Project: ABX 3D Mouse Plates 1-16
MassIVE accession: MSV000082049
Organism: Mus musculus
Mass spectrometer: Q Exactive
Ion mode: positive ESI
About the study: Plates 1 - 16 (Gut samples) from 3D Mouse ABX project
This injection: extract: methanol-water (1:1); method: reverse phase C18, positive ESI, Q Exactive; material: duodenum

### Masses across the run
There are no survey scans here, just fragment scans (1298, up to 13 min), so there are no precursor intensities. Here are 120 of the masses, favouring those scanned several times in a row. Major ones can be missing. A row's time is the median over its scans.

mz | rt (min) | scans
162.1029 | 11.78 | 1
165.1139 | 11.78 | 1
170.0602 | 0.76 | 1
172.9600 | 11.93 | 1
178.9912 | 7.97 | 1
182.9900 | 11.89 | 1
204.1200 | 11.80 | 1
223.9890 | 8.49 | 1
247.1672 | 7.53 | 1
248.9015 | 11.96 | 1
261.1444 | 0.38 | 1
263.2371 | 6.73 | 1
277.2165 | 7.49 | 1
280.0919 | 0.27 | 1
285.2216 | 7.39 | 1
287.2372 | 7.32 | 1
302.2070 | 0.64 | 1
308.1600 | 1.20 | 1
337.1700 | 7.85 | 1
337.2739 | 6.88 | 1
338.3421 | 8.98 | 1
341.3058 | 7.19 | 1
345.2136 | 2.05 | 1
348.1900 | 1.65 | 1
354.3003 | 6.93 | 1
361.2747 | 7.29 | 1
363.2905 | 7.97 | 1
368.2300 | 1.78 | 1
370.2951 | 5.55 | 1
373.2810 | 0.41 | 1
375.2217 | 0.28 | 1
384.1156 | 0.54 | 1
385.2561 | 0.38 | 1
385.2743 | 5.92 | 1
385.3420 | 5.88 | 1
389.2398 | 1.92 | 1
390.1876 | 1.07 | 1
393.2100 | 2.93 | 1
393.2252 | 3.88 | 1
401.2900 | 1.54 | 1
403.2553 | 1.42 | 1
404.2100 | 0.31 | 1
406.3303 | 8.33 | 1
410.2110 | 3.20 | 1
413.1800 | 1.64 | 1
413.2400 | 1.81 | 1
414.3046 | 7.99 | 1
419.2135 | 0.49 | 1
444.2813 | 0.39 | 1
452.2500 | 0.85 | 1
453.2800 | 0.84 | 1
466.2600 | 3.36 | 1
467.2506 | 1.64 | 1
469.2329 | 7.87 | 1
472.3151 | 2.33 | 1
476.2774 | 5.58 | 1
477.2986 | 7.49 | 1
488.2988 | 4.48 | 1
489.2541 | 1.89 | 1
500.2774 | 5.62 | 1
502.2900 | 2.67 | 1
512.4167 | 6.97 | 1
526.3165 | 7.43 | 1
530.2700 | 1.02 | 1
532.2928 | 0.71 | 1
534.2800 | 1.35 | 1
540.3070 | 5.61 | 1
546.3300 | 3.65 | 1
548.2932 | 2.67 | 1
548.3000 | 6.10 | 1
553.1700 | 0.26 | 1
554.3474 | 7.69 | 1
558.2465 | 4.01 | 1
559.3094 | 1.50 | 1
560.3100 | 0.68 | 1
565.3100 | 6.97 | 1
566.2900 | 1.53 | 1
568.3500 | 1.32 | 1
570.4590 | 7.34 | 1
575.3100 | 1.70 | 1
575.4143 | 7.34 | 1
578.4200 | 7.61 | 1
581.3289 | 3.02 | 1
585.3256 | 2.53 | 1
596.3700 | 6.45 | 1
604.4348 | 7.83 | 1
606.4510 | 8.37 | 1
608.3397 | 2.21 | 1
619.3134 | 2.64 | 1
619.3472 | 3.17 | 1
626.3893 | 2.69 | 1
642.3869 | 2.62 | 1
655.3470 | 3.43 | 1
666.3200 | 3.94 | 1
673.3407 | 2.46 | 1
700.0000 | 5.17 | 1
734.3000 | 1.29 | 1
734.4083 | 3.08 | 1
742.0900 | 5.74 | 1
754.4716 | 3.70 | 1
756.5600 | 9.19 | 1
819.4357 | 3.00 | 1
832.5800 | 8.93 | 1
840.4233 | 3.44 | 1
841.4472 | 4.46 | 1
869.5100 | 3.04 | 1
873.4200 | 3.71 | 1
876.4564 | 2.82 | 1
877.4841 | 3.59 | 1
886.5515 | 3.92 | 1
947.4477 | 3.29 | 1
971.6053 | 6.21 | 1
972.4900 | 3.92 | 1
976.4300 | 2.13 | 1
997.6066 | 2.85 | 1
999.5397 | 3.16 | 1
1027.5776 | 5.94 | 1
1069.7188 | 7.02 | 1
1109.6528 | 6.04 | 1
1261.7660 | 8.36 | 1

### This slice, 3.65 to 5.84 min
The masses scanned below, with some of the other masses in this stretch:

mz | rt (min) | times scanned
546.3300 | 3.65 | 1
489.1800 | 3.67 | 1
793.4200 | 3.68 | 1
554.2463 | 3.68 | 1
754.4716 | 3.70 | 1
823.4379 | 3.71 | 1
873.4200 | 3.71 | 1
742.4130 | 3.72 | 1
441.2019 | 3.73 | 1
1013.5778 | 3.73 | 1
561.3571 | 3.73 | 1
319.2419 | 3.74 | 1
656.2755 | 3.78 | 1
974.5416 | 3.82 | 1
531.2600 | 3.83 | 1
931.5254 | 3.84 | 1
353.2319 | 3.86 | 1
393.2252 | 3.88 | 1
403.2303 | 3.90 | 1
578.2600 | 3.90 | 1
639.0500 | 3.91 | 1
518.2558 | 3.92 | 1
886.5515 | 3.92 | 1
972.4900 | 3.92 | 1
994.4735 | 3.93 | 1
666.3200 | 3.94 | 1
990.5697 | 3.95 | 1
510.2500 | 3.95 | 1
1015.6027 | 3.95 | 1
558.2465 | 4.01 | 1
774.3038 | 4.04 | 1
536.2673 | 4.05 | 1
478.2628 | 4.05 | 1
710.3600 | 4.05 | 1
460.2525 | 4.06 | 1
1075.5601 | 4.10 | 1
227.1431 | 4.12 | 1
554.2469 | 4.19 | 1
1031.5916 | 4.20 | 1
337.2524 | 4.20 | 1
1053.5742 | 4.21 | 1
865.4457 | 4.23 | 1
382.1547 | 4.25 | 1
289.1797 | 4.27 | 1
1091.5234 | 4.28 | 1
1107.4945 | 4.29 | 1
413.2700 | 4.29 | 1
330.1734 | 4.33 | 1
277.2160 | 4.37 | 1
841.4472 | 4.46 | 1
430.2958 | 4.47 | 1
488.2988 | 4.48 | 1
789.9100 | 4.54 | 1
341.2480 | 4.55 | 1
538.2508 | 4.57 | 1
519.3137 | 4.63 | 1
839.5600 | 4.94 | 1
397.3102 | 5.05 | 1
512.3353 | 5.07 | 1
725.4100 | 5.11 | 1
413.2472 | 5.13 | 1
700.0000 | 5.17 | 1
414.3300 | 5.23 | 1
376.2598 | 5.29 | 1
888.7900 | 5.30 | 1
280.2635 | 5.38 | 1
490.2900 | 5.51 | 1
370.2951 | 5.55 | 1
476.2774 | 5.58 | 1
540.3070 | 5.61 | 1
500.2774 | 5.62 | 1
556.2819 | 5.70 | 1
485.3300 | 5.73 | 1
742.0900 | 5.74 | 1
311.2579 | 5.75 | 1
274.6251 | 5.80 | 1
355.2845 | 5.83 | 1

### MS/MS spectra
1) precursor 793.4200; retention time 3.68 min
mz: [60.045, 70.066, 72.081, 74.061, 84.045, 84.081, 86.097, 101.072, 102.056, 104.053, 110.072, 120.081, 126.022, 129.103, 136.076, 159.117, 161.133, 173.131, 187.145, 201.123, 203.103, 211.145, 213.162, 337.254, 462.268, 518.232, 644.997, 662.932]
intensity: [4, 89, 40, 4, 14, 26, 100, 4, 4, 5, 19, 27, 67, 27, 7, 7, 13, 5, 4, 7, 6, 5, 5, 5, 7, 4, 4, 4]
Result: Low-mass fragments fit 161.133 C12H17+, 159.117 C12H15+, 136.076 C8H10NO+, 120.081 C8H10N+, 110.072 C5H8N3+, 86.097 C5H12N+, 84.081 C5H10N+, 84.045 C4H6NO+, 72.081 C4H10N+, 70.066 C4H8N+.

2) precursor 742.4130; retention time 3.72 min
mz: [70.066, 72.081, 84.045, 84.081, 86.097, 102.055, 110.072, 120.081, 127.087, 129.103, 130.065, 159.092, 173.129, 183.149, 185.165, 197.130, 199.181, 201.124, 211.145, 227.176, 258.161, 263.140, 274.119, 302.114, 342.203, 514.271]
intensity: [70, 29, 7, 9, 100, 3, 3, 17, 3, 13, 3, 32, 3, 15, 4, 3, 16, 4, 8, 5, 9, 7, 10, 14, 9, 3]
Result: Low-mass fragments fit 159.092 C10H11N2+, 120.081 C8H10N+, 86.097 C5H12N+, 84.081 C5H10N+, 84.045 C4H6NO+, 72.081 C4H10N+, 70.066 C4H8N+. Formula candidates: C36H60N3O13+, score 0.18.

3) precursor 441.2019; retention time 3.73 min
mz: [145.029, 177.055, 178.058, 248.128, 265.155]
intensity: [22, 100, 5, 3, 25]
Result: [M+H]+ of Diferuloyl putrescine (C24H28N2O6); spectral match. COc1cc(C=CC(=O)NCCCCNC(=O)C=Cc2ccc(O)c(OC)c2)ccc1O.
Annotated peaks:
  265.155 C14H21N2O3+ (piece *NCCCCNC(=O)C=Cc1ccc(O)c(OC)c1)
  248.128 C14H18NO3+ (piece *CCCCNC(=O)C=Cc1ccc(O)c(OC)c1)
  177.055 C10H9O3+ feruloyl acylium
  145.029 C9H5O2+

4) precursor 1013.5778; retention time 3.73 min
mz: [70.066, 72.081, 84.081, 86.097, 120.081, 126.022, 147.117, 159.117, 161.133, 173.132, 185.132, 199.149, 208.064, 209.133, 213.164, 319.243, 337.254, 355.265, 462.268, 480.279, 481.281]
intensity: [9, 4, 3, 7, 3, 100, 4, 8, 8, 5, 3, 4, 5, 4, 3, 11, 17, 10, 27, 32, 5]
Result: The ion is C52H89N2O13S2+. This ion alone may not settle the call.
Annotated peaks:
  462.268 C26H40NO4S+
  355.265 C24H35O2+
  337.254 C24H33O+
  208.064 C7H14NO4S+
  173.132 C13H17+
  161.133 C12H17+
  159.117 C12H15+
  147.117 C11H15+
  126.022 C2H8NO3S+
  86.097 C5H12N+
  70.066 C4H8N+

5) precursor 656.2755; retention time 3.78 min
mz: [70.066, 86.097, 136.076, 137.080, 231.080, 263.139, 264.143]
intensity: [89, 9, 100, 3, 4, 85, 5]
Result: The ion is C32H42N5O8S+.
Annotated peaks:
  263.139 C14H19N2O3+
  136.076 C8H10NO+
  86.097 C5H12N+
  70.066 C4H8N+

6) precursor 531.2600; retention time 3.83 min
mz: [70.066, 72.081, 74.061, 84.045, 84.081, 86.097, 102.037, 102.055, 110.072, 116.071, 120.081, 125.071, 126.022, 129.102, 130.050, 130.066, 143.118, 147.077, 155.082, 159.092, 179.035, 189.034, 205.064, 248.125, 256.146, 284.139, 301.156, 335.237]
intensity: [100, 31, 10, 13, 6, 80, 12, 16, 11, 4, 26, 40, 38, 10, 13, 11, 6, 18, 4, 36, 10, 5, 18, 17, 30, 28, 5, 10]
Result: C25H35N6O7+; most likely C25H34N6O7 as [M+H]+. No structure assigned.
Annotated peaks:
  301.156 C17H21N2O3+
  284.139 C16H18N3O2+
  256.146 C15H18N3O+
  248.125 C9H18N3O5+
  205.064 C13H7N3+•
  159.092 C10H11N2+
  155.082 C7H11N2O2+
  147.077 C5H11N2O3+
  143.118 C7H15N2O+
  130.066 C9H8N+
  130.050 C5H8NO3+
  125.071 C6H9N2O+
  120.081 C8H10N+
  116.071 C5H10NO2+
  110.072 C5H8N3+
  102.055 C4H8NO2+
  86.097 C5H12N+
  84.081 C5H10N+
  84.045 C4H6NO+
  74.061 C3H8NO+
  72.081 C4H10N+
  70.066 C4H8N+
Ranked candidates for C25H34N6O7 [M+H]+:
  CC(O)C(NC(=O)C(Cc1c[nH]c2ccccc12)NC(=O)C1CCCN1)C(=O)NC(CCC(N)=O)C(=O)O (in silico), p=0.19
  not listed, p=0.81

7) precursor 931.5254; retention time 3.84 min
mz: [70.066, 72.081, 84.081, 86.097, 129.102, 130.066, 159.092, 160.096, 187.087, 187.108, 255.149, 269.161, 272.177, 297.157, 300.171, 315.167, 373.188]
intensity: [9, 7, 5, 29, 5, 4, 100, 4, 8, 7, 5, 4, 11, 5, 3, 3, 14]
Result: The ion is C44H71N10O12+.
Annotated peaks:
  272.177 C16H22N3O+
  187.108 C8H15N2O3+
  187.087 C11H11N2O+
  159.092 C10H11N2+
  86.097 C5H12N+
  84.081 C5H10N+
  72.081 C4H10N+
  70.066 C4H8N+

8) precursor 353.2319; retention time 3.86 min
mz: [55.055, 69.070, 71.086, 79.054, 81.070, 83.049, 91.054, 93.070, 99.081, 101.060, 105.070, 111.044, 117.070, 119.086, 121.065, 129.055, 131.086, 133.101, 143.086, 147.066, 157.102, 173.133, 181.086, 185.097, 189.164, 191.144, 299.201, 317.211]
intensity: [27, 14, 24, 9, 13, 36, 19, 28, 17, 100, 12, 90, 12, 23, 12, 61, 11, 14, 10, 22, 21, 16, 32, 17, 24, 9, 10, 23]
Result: The ion is C20H33O5+.
Annotated peaks:
  317.211 C20H29O3+ (loss of 2 H2O)
  299.201 C20H27O2+ (loss of 3 H2O)
  191.144 C13H19O+
  189.164 C14H21+
  185.097 C13H13O+
  181.086 C10H13O3+
  173.133 C13H17+
  157.102 C12H13+
  147.066 C6H11O4+
  143.086 C11H11+
  133.101 C10H13+
  131.086 C10H11+
  129.055 C6H9O3+
  121.065 C8H9O+
  119.086 C9H11+
  117.070 C9H9+
  111.044 C6H7O2+
  105.070 C8H9+
  101.060 C5H9O2+
  99.081 C6H11O+
  93.070 C7H9+
  91.054 C7H7+
  83.049 C5H7O+
  81.070 C6H9+
  79.054 C6H7+
  71.086 C5H11+
  69.070 C5H9+
  55.055 C4H7+

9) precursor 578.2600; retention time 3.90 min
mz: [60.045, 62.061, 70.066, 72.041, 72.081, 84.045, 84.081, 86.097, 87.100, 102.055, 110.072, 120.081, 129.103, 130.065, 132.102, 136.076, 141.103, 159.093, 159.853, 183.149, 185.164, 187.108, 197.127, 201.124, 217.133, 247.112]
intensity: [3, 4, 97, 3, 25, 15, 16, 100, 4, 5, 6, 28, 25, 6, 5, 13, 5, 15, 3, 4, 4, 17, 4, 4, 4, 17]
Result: Low-mass fragments fit 159.093 C10H11N2+, 136.076 C8H10NO+, 130.065 C9H8N+, 120.081 C8H10N+, 110.072 C5H8N3+, 102.055 C4H8NO2+, 86.097 C5H12N+, 84.081 C5H10N+, 84.045 C4H6NO+, 72.081 C4H10N+, 70.066 C4H8N+.

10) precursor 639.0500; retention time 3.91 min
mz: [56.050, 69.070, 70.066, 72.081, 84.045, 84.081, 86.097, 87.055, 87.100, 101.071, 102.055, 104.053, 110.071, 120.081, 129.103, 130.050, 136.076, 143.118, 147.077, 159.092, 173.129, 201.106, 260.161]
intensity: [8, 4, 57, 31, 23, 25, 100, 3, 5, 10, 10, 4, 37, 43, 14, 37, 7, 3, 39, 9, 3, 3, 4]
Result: Low-mass fragments fit 159.092 C10H11N2+, 147.077 C5H11N2O3+, 136.076 C8H10NO+, 130.050 C5H8NO3+, 120.081 C8H10N+, 110.071 C5H8N3+, 102.055 C4H8NO2+, 101.071 C4H9N2O+, 86.097 C5H12N+, 84.081 C5H10N+, 84.045 C4H6NO+, 72.081 C4H10N+, 70.066 C4H8N+, 56.050 C3H6N+.

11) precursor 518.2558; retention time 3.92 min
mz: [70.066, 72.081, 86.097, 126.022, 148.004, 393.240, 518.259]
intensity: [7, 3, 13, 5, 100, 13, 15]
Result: C26H41NNaO6S+; most likely C26H41NO6S as [M+Na]+. No structure assigned. Likely class: Steroids and steroid derivatives.
Annotated peaks:
  518.259 C26H41NNaO6S+ (precursor)
  393.240 C24H34NaO3+
  148.004 C2H7NNaO3S+
  126.022 C2H8NO3S+
  86.097 C5H12N+
  70.066 C4H8N+

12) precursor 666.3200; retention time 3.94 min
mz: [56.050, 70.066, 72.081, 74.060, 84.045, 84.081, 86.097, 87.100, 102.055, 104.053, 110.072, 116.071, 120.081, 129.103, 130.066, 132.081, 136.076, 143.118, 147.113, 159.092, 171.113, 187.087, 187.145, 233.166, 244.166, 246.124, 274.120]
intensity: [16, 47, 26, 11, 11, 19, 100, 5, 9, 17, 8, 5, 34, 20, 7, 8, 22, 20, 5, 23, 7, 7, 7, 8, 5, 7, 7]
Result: Low-mass fragments fit 159.092 C10H11N2+, 147.113 C6H15N2O2+, 143.118 C7H15N2O+, 136.076 C8H10NO+, 132.081 C9H10N+, 130.066 C9H8N+, 120.081 C8H10N+, 116.071 C5H10NO2+, 110.072 C5H8N3+, 102.055 C4H8NO2+, 86.097 C5H12N+, 84.081 C5H10N+, 84.045 C4H6NO+, 74.060 C3H8NO+, 72.081 C4H10N+, 70.066 C4H8N+, 56.050 C3H6N+. Formula candidates: C27H48N5O14+, score 0.13.

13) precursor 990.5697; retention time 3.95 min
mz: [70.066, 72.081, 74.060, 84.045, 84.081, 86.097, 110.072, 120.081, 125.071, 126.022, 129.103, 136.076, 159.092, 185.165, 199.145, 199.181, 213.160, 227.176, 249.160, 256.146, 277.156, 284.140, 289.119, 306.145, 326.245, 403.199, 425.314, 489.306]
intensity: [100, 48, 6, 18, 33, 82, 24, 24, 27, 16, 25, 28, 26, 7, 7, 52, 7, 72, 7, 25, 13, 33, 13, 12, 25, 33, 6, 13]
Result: C51H76N9O11+; most likely C51H75N9O11 as [M+H]+. No structure assigned.
Annotated peaks:
  326.245 C17H32N3O3+
  306.145 C15H20N3O4+
  289.119 C15H17N2O4+
  284.140 C16H18N3O2+
  277.156 C15H21N2O3+
  256.146 C17H20O2+•
  249.160 C14H21N2O2+
  227.176 C12H23N2O2+
  213.160 C11H21N2O2+
  199.181 C11H23N2O+
  199.145 C10H19N2O2+
  185.165 C10H21N2O+
  159.092 C10H11N2+
  136.076 C8H10NO+
  125.071 C6H9N2O+
  120.081 C8H10N+
  110.072 C5H8N3+
  86.097 C5H12N+
  84.081 C5H10N+
  84.045 C4H6NO+
  74.060 C3H8NO+
  72.081 C4H10N+
  70.066 C4H8N+

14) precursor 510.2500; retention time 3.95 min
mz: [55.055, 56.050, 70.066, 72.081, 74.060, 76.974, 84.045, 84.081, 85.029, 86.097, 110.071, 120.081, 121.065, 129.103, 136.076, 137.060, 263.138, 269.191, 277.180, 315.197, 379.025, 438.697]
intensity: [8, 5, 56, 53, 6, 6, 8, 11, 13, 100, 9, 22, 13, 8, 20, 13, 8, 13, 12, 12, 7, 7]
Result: Formula candidates: C29H36NO7+, score 0.67. If right, neutral C29H35NO7, [M+H]+. If C29H36NO7+: fragments: 315.197 C20H27O3+, 277.180 C17H25O3+, 269.191 C19H25O+, 137.060 C8H9O2+, 136.076 C8H10NO+, 121.065 C8H9O+, 120.081 C8H10N+, 86.097 C5H12N+, 85.029 C4H5O2+, 84.081 C5H10N+, 84.045 C4H6NO+, 74.060 C3H8NO+, 72.081 C4H10N+, 70.066 C4H8N+, 56.050 C3H6N+, 55.055 C4H7+.

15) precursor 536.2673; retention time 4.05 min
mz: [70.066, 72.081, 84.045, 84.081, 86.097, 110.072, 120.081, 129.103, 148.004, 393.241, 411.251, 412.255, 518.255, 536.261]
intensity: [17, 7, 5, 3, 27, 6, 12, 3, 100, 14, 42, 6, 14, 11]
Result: C26H43NNaO7S+; most likely C26H43NO7S as [M+Na]+. No structure assigned.
Annotated peaks:
  536.261 C26H43NNaO7S+ (precursor)
  518.255 C26H41NNaO6S+ (loss of H2O)
  411.251 C24H36NaO4+
  120.081 C8H10N+
  86.097 C5H12N+
  84.045 C4H6NO+
  72.081 C4H10N+
  70.066 C4H8N+
Ranked candidates for C26H43NO7S [M+Na]+:
  7-oxo-taurodeoxycholate, CC(CCC(=O)NCCS(=O)(=O)O)C1CCC2C3C(=O)CC4CC(O)CCC4(C)C3CC(O)C12C, p=0.10
  not listed, p=0.90

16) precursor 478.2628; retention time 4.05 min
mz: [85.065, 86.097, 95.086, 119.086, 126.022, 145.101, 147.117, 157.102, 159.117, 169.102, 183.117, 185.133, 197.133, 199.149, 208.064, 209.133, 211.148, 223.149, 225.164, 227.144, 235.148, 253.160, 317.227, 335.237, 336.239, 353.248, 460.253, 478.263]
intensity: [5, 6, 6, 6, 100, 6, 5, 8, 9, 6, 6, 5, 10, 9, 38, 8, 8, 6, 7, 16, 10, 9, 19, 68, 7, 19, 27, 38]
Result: The ion is C26H40NO5S+.
Annotated peaks:
  478.263 C26H40NO5S+ (precursor)
  460.253 C26H38NO4S+ (loss of H2O)
  353.248 C24H33O2+
  335.237 C24H31O+
  317.227 C24H29+
  253.160 C18H21O+
  235.148 C18H19+
  227.144 C16H19O+
  225.164 C17H21+
  223.149 C17H19+
  211.148 C16H19+
  209.133 C16H17+
  208.064 C7H14NO4S+
  199.149 C15H19+
  197.133 C15H17+
  185.133 C14H17+
  183.117 C14H15+
  169.102 C13H13+
  159.117 C12H15+
  157.102 C12H13+
  147.117 C11H15+
  145.101 C11H13+
  126.022 C2H8NO3S+
  119.086 C9H11+
  95.086 C7H11+
  86.097 C5H12N+
  85.065 C5H9O+

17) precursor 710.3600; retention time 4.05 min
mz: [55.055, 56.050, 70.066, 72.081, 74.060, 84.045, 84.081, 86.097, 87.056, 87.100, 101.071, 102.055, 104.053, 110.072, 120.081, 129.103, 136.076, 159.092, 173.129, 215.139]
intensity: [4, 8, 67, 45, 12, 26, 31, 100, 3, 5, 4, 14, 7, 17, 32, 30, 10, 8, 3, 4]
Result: Low-mass fragments fit 159.092 C10H11N2+, 136.076 C8H10NO+, 120.081 C8H10N+, 110.072 C5H8N3+, 102.055 C4H8NO2+, 86.097 C5H12N+, 84.081 C5H10N+, 84.045 C4H6NO+, 74.060 C3H8NO+, 72.081 C4H10N+, 70.066 C4H8N+, 56.050 C3H6N+. Formula candidates: C36H53N3NaO10+, score 0.19.

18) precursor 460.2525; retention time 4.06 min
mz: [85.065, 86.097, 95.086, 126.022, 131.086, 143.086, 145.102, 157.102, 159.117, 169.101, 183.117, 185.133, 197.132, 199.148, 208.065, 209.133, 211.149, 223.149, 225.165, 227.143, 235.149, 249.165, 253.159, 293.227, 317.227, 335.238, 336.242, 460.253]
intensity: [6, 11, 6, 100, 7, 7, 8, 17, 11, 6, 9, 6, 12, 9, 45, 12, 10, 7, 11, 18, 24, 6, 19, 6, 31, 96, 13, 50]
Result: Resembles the [M+H-2H2O]+ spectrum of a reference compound (CC(CCC(=O)NCCS(=O)(=O)O)C1CCC2C3C(O)CC4CC(=O)CCC4(C)C3CC(O)C12C, m/z 478.2622); the precursor differs by -H2O. (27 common, 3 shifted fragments) That gives C26H38NO4S+. The link is tentative.
Annotated peaks:
  460.253 C26H38NO4S+ (precursor)
  335.238 C24H31O+
  317.227 C24H29+
  293.227 C22H29+
  253.159 C18H21O+
  249.165 C19H21+
  235.149 C18H19+
  227.143 C16H19O+
  225.165 C17H21+
  223.149 C17H19+
  211.149 C16H19+
  209.133 C16H17+
  208.065 C7H14NO4S+
  199.148 C15H19+
  197.132 C15H17+
  185.133 C14H17+
  183.117 C14H15+
  169.101 C13H13+
  159.117 C12H15+
  157.102 C12H13+
  145.102 C11H13+
  143.086 C11H11+
  126.022 C2H8NO3S+

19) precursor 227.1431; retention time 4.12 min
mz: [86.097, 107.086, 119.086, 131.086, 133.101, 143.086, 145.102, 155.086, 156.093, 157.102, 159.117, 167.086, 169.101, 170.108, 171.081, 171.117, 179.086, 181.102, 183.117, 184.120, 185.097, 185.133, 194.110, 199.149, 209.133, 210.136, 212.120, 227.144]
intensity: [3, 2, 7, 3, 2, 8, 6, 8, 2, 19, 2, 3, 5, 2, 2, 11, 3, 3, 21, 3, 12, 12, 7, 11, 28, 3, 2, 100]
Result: The ion is C16H19O+.
Annotated peaks:
  227.144 C16H19O+ (precursor)
  209.133 C16H17+ (loss of H2O)
  199.149 C15H19+ (loss of CO)
  194.110 C15H14+•
  185.133 C14H17+ (loss of C2H2O)
  185.097 C13H13O+ (loss of C3H6)
  183.117 C14H15+ (loss of C2H4O)
  181.102 C14H13+ (loss of C2H6O)
  179.086 C14H11+
  171.117 C13H15+ (loss of C3H4O)
  171.081 C12H11O+ (loss of C4H8)
  169.101 C13H13+ (loss of C3H6O)
  167.086 C13H11+ (loss of C3H8O)
  159.117 C12H15+ (loss of C4H4O)
  157.102 C12H13+ (loss of C4H6O)
  155.086 C12H11+ (loss of C4H8O)
  145.102 C11H13+ (loss of C5H6O)
  143.086 C11H11+ (loss of C5H8O)
  133.101 C10H13+ (loss of C6H6O)
  131.086 C10H11+ (loss of C6H8O)
  119.086 C9H11+
  107.086 C8H11+

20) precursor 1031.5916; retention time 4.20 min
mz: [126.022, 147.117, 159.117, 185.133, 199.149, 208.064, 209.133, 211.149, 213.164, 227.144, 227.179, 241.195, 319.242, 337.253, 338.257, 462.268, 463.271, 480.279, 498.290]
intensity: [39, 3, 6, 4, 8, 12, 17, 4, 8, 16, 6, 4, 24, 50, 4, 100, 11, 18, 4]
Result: The ion is C52H91N2O14S2+.
Annotated peaks:
  480.279 C26H42NO5S+
  462.268 C26H40NO4S+
  241.195 C18H25+
  227.179 C17H23+
  227.144 C16H19O+
  213.164 C16H21+
  211.149 C16H19+
  208.064 C7H14NO4S+
  199.149 C15H19+
  159.117 C12H15+
  126.022 C2H8NO3S+

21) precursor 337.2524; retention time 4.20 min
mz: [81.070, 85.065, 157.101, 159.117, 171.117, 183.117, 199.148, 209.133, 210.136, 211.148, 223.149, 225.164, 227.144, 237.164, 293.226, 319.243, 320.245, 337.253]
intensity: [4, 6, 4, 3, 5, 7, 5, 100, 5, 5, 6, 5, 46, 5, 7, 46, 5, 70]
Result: Tentative composition C24H33O+.
Annotated peaks:
  337.253 C24H33O+ (precursor)
  319.243 C24H31+ (loss of H2O)
  293.226 C22H29+ (loss of C2H4O)
  237.164 C18H21+
  227.144 C16H19O+
  225.164 C17H21+
  223.149 C17H19+
  211.148 C16H19+
  209.133 C16H17+
  199.148 C15H19+
  183.117 C14H15+
  171.117 C13H15+
  85.065 C5H9O+
  81.070 C6H9+

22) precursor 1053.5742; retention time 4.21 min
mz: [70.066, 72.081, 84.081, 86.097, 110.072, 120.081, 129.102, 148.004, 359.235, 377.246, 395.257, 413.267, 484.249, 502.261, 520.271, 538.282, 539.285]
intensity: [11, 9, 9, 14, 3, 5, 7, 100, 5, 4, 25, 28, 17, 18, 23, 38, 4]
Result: The ion is C52H90N2NaO14S2+.
Annotated peaks:
  120.081 C8H10N+
  86.097 C5H12N+
  84.081 C5H10N+
  72.081 C4H10N+
  70.066 C4H8N+
Ranked candidates for C26H45NO7S [2M+Na]+:
  taurohyocholic acid, CC(CCC(=O)NCCS(=O)(=O)O)C1CCC2C3C(O)C(O)C4CC(O)CCC4(C)C3CCC12C, p=0.13
  Taurocholic acid, CC(CCC(=O)NCCS(=O)(=O)O)C1CCC2C3C(O)CC4CC(O)CCC4(C)C3CC(O)C12C, p=0.07
  not listed, p=0.80

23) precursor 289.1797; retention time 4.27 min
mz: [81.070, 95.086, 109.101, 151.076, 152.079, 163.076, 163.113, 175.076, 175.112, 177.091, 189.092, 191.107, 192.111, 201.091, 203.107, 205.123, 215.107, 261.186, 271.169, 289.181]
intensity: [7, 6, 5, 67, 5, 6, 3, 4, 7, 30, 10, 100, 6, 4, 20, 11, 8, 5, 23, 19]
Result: The ion is C18H25O3+.
Annotated peaks:
  289.181 C18H25O3+ (precursor)
  271.169 C18H23O2+ (loss of H2O)
  261.186 C17H25O2+ (loss of CO)
  215.107 C14H15O2+ (loss of C4H10O)
  205.123 C13H17O2+ (loss of C5H8O)
  203.107 C13H15O2+ (loss of C5H10O)
  191.107 C12H15O2+ (loss of C6H10O)
  189.092 C12H13O2+
  177.091 C11H13O2+
  175.112 C12H15O+
  175.076 C11H11O2+
  163.076 C10H11O2+
  151.076 C9H11O2+
  109.101 C8H13+
  95.086 C7H11+
  81.070 C6H9+

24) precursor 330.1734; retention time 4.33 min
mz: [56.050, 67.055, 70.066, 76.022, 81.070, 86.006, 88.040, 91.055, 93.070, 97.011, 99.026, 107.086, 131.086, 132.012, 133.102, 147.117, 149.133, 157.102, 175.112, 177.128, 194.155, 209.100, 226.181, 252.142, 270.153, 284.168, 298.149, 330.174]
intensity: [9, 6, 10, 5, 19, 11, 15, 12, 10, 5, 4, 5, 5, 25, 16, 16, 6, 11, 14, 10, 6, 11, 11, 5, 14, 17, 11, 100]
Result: C16H28NO4S+; most likely C16H27NO4S as [M+H]+. No structure assigned.
Annotated peaks:
  330.174 C16H28NO4S+ (precursor)
  298.149 C15H24NO3S+ (loss of CH4O)
  284.168 C15H26NO2S+ (loss of CH2O2)
  270.153 C14H24NO2S+ (loss of C2H4O2)
  252.142 C14H22NOS+ (loss of C2H6O3)
  226.181 C13H24NO2+
  209.100 C12H17OS+
  194.155 C12H20NO+
  177.128 C12H17O+
  175.112 C12H15O+
  157.102 C12H13+
  149.133 C11H17+
  147.117 C11H15+
  133.102 C10H13+
  132.012 C4H6NO2S+
  131.086 C10H11+
  107.086 C8H11+
  99.026 C5H7S+
  97.011 C5H5S+
  93.070 C7H9+
  91.055 C7H7+
  88.040 C3H6NO2+
  86.006 C3H4NS+
  81.070 C6H9+
  76.022 C2H6NS+
  70.066 C4H8N+
  67.055 C5H7+
  56.050 C3H6N+

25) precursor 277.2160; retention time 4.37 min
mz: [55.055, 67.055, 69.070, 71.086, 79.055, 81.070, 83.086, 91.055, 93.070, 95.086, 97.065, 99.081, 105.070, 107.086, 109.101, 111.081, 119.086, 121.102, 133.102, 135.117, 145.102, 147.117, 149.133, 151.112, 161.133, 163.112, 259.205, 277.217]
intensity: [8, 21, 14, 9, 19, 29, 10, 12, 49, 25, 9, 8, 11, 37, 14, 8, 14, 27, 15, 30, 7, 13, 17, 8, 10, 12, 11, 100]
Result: The ion is C18H29O2+.
Annotated peaks:
  277.217 C18H29O2+ (precursor)
  259.205 C18H27O+ (loss of H2O)
  163.112 C11H15O+
  161.133 C12H17+
  151.112 C10H15O+
  149.133 C11H17+
  147.117 C11H15+
  145.102 C11H13+
  135.117 C10H15+
  133.102 C10H13+
  121.102 C9H13+
  119.086 C9H11+
  111.081 C7H11O+
  109.101 C8H13+
  107.086 C8H11+
  105.070 C8H9+
  99.081 C6H11O+
  97.065 C6H9O+
  95.086 C7H11+
  93.070 C7H9+
  91.055 C7H7+
  83.086 C6H11+
  81.070 C6H9+
  79.055 C6H7+
  71.086 C5H11+
  69.070 C5H9+
  67.055 C5H7+
  55.055 C4H7+

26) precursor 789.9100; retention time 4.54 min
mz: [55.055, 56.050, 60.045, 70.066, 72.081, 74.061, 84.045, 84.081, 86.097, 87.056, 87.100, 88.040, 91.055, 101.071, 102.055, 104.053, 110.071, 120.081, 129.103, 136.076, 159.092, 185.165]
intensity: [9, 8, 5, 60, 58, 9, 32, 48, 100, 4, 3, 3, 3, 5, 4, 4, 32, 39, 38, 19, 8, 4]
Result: Low-mass fragments fit 159.092 C10H11N2+, 136.076 C8H10NO+, 120.081 C8H10N+, 110.071 C5H8N3+, 86.097 C5H12N+, 84.081 C5H10N+, 84.045 C4H6NO+, 74.061 C3H8NO+, 72.081 C4H10N+, 70.066 C4H8N+, 56.050 C3H6N+, 55.055 C4H7+.

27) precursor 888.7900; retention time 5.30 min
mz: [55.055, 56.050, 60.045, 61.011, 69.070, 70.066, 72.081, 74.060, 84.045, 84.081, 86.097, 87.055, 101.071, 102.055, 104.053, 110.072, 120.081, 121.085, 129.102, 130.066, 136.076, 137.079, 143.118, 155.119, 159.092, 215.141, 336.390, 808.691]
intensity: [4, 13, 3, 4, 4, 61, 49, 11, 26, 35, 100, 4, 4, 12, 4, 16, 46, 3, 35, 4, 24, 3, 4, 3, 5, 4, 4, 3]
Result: Low-mass fragments fit 136.076 C8H10NO+, 120.081 C8H10N+, 110.072 C5H8N3+, 102.055 C4H8NO2+, 86.097 C5H12N+, 84.081 C5H10N+, 84.045 C4H6NO+, 74.060 C3H8NO+, 72.081 C4H10N+, 70.066 C4H8N+, 56.050 C3H6N+.

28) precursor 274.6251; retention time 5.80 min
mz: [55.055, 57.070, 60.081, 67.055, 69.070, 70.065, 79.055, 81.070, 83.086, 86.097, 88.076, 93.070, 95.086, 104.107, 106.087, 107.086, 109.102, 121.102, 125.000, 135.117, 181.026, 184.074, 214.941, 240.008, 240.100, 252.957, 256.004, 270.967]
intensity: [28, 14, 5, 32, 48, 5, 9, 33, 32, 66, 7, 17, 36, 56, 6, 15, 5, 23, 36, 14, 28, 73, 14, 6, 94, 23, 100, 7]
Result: Low-mass fragments fit 70.065 C4H8N+, 69.070 C5H9+, 67.055 C5H7+, 60.081 C3H10N+, 57.070 C4H9+, 55.055 C4H7+.

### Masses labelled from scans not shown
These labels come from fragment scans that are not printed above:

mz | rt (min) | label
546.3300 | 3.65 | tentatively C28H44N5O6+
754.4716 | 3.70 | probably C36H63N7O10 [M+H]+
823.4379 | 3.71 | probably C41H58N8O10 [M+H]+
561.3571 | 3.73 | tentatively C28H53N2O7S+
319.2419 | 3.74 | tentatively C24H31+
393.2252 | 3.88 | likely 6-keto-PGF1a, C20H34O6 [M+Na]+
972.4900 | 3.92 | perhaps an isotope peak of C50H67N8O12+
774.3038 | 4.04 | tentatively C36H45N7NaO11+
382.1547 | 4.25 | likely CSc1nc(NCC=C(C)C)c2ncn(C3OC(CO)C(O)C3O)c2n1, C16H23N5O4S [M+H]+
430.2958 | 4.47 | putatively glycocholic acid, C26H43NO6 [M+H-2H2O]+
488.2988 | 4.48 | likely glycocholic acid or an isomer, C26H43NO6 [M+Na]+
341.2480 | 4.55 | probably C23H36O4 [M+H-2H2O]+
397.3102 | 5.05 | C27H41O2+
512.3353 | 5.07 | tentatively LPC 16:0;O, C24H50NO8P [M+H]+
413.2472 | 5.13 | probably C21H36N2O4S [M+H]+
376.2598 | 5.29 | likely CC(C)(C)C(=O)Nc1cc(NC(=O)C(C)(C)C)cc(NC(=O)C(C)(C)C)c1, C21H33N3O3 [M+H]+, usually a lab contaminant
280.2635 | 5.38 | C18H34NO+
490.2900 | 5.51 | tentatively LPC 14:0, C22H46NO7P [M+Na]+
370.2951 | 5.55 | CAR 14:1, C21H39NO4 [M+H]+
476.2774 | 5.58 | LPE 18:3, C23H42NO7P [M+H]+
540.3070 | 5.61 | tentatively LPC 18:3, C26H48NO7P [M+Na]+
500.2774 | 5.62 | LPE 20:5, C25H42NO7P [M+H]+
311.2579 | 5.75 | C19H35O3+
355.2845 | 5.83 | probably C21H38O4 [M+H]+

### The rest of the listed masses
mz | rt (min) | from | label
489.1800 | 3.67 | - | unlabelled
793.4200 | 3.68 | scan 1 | unlabelled
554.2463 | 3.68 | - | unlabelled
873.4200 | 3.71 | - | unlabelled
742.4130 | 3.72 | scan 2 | unlabelled
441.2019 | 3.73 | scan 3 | putatively Diferuloyl putrescine, C24H28N2O6 [M+H]+
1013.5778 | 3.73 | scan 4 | probably C52H89N2O13S2+
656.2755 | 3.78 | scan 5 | C32H42N5O8S+
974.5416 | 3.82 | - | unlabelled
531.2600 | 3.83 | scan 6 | probably C25H34N6O7 [M+H]+
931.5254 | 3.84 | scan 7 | C44H71N10O12+
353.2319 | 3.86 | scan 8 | C20H33O5+
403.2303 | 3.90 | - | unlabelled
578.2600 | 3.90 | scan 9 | unlabelled
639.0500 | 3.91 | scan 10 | unlabelled
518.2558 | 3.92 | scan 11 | probably C26H41NO6S [M+Na]+
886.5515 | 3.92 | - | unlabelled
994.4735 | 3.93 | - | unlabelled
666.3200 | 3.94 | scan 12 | unlabelled
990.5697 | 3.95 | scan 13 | probably C51H75N9O11 [M+H]+
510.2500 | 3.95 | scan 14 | unlabelled
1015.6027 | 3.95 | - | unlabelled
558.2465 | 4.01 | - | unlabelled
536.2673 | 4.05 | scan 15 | probably C26H43NO7S [M+Na]+
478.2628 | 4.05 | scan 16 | C26H40NO5S+
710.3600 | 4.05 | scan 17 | unlabelled
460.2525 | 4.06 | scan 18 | C26H38NO4S+
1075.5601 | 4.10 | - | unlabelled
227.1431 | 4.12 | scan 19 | C16H19O+
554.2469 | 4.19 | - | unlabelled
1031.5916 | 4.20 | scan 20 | C52H91N2O14S2+
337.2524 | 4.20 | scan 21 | tentatively C24H33O+
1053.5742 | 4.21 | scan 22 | C52H90N2NaO14S2+
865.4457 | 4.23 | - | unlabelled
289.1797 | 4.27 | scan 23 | C18H25O3+
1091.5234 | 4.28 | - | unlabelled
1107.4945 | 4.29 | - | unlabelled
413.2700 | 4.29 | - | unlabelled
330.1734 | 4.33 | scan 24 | probably C16H27NO4S [M+H]+
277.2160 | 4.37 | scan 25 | C18H29O2+
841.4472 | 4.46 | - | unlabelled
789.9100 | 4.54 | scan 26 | unlabelled
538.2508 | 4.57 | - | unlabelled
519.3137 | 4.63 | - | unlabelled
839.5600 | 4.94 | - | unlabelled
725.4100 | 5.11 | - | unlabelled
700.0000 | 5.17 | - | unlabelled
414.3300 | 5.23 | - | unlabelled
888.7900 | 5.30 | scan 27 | unlabelled
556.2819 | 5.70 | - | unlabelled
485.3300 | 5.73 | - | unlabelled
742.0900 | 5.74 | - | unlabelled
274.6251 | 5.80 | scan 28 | unlabelled